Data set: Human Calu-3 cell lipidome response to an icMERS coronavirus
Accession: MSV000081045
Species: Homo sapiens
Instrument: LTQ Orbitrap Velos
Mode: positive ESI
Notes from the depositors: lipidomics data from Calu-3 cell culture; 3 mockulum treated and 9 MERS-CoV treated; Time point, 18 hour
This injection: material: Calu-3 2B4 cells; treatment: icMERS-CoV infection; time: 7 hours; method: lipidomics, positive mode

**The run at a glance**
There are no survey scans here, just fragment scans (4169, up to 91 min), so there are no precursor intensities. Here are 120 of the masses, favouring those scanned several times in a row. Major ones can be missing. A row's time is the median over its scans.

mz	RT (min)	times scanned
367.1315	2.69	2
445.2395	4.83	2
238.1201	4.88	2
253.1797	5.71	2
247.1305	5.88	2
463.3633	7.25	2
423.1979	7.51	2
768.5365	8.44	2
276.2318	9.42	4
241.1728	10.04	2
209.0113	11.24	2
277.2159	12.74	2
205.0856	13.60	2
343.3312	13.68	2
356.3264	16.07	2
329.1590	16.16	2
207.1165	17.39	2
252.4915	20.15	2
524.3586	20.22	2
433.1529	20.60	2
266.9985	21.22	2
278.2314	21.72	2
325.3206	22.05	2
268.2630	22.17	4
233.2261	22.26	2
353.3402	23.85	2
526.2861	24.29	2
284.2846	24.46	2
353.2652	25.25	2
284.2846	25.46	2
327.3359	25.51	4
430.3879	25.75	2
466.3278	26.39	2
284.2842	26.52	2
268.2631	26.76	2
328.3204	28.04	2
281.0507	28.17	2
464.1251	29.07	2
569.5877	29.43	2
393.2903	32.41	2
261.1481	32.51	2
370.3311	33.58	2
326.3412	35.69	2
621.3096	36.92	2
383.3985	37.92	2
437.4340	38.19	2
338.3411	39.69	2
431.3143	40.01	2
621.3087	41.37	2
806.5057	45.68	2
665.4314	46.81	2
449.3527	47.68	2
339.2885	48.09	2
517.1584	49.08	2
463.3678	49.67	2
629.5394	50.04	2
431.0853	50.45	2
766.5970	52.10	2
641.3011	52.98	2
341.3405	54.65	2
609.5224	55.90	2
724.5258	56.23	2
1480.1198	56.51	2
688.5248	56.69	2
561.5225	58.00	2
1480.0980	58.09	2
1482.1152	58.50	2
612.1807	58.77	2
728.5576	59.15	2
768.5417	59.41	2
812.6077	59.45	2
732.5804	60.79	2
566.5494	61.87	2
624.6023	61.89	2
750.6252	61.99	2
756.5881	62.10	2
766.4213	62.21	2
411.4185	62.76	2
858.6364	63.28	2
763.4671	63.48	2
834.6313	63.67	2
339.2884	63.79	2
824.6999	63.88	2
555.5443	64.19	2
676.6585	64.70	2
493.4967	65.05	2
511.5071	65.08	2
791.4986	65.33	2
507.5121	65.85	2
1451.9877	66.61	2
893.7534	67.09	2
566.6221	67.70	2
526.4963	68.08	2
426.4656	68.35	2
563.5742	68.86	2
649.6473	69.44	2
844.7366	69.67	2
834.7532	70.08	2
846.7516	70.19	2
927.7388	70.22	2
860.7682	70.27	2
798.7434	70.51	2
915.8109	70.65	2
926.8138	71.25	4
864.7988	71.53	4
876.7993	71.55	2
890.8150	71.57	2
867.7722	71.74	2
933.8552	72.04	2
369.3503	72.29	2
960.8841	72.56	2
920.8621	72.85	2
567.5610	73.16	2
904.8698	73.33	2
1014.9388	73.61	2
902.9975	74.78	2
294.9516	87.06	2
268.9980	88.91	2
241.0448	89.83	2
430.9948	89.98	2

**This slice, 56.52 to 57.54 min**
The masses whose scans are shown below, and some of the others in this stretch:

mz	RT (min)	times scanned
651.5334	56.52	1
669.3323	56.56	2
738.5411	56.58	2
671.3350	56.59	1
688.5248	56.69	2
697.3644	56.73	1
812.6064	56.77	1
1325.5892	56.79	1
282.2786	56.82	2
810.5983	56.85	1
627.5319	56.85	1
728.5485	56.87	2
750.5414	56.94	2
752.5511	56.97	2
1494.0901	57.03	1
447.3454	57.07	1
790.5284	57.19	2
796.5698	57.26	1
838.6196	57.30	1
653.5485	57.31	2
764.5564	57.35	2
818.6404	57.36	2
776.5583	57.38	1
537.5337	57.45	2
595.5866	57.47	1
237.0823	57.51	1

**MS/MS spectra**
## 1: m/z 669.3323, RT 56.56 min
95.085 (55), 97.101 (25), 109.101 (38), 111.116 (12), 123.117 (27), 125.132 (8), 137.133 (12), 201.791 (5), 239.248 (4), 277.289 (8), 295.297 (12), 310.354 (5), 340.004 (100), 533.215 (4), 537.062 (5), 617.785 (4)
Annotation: Fragments with one fitting formula: 137.133 C10H17+, 125.132 C9H17+, 123.117 C9H15+, 111.116 C8H15+, 109.101 C8H13+, 97.101 C7H13+, 95.085 C7H11+.

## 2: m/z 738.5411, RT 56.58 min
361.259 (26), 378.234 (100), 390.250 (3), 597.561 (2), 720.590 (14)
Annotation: Ion formula probably C42H77NO7P+.

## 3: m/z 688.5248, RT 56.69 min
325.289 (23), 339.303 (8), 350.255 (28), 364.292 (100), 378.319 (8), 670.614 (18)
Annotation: Composition C38H75NO7P+; not identified further. This scan alone may not settle the call.

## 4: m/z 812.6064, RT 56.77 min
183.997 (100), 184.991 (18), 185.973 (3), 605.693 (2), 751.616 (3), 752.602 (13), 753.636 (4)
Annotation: Ion formula probably C46H85NO8P+. The selected precursor is its M+2 isotope peak.

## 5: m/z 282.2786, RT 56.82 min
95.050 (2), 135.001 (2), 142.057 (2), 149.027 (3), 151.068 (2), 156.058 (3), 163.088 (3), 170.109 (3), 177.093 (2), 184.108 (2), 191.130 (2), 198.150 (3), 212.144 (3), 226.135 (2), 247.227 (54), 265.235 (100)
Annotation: Ion formula probably C18H36NO+. Some main peaks are unassigned, so the spectrum may be mixed.

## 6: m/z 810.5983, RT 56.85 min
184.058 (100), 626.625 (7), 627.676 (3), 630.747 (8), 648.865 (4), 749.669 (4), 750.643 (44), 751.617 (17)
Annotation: Ion formula probably C46H85NO8P+. This scan alone may not settle the call.

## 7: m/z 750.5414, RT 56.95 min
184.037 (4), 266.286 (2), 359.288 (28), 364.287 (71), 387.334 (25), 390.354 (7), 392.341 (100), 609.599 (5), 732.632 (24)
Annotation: Tentatively the lipid PE 38:4 (C43H78NO8P, [M+H-H2O]+). This scan alone may not settle the call.

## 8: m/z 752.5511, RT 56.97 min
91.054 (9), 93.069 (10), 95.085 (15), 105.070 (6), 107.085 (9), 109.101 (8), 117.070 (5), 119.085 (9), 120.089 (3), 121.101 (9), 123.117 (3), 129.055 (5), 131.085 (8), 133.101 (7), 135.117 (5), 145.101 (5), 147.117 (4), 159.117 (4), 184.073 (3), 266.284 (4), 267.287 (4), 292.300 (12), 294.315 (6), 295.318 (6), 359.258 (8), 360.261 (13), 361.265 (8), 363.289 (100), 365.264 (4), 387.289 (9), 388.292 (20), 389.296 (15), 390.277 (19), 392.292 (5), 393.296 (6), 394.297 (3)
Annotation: Fragments with one fitting formula: 145.101 C11H13+, 135.117 C10H15+, 133.101 C10H13+, 131.085 C10H11+, 121.101 C9H13+, 119.085 C9H11+, 117.070 C9H9+, 109.101 C8H13+, 107.085 C8H11+, 105.070 C8H9+, 95.085 C7H11+, 93.069 C7H9+, 91.054 C7H7+.

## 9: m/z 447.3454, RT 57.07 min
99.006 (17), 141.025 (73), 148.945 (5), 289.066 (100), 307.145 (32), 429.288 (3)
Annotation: Ion formula probably C28H47O4+. This scan alone may not settle the call. Some main peaks are unassigned, so the spectrum may be mixed.

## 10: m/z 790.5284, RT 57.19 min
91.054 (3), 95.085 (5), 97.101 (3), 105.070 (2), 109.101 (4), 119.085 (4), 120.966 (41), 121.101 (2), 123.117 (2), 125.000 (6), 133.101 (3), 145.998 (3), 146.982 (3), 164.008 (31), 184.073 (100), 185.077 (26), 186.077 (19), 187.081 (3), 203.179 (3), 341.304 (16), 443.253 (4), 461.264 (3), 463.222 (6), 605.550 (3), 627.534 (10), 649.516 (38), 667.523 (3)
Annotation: Ion formula probably C43H78NNaO8P+.
Peaks: m/z 95.085 C7H11+; m/z 164.008 C2H8NNaO4P+; m/z 341.304 C21H41O3+; m/z 443.253 C21H41NaO6P+; m/z 463.222 C23H37NaO6P+

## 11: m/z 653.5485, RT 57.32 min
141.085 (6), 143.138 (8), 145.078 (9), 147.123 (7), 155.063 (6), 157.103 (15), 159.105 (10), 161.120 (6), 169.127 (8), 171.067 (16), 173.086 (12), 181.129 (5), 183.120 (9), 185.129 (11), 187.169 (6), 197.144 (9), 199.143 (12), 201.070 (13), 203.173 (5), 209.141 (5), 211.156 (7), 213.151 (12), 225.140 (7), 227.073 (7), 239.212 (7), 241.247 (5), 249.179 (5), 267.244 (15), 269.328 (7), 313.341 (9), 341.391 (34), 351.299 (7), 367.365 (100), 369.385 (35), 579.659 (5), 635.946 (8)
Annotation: Composition C43H73O4+; not identified further. This scan alone may not settle the call.

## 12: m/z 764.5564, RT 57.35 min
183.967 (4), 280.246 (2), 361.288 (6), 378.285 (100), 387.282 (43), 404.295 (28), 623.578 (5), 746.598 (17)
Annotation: Composition C44H79NO7P+; not identified further. This scan alone may not settle the call.

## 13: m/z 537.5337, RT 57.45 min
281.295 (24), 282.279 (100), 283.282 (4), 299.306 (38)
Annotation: [M+H]+ of C34H68N2O2; a weak lead is N-[2-(hexadecanoylamino)ethyl]hexadecanamide, CCCCCCCCCCCCCCCC(=O)NCCNC(=O)CCCCCCCCCCCCCCC or something close to it. Likely class: Fatty Acyls.
Peaks: m/z 281.295 C18H37N2+; m/z 282.279 C18H36NO+; m/z 299.306 C18H39N2O+

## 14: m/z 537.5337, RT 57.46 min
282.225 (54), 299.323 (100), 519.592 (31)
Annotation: Ion formula probably C34H69N2O2+. This scan alone may not settle the call. Some main peaks are unassigned, so the spectrum may be mixed.

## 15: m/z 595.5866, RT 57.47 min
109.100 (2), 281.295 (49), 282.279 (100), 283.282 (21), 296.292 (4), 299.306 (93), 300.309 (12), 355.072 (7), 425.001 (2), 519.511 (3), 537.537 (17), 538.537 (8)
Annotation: Ranked ion formulas (unconfirmed): C36H75N4O2+, score 0.26.

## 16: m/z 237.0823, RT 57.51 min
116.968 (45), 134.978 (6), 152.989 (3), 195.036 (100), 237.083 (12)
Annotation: Likely inorganic or metal-containing ion.

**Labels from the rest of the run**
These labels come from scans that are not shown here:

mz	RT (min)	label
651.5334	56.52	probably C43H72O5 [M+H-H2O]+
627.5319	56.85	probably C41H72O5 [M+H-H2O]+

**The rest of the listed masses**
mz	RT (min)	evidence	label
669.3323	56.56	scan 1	unknown
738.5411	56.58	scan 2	tentatively C42H77NO7P+
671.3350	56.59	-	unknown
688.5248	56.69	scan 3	probably C38H75NO7P+
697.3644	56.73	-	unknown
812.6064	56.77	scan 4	perhaps an isotope peak of C46H85NO8P+
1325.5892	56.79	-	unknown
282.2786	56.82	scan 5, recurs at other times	tentatively C18H36NO+ (the spectrum may be mixed) (perhaps background, or a peak's tail)
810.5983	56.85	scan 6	tentatively C46H85NO8P+
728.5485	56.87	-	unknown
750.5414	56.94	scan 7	tentatively PE 38:4, C43H78NO8P [M+H-H2O]+
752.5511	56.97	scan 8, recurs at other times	unknown (perhaps background, or a peak's tail)
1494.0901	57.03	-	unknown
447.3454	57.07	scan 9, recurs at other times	tentatively C28H47O4+ (the spectrum may be mixed) (perhaps background, or a peak's tail)
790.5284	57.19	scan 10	tentatively C43H78NNaO8P+
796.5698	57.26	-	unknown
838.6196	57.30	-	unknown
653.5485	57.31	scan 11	probably C43H73O4+
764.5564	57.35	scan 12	probably C44H79NO7P+
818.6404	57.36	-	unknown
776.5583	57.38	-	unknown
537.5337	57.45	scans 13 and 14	tentatively N-[2-(hexadecanoylamino)ethyl]hexadecanamide or an isomer, C34H68N2O2 [M+H]+, usually a lab contaminant
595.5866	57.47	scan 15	unknown
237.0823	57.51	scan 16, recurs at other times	probably an inorganic or metal-containing ion (perhaps background, or a peak's tail)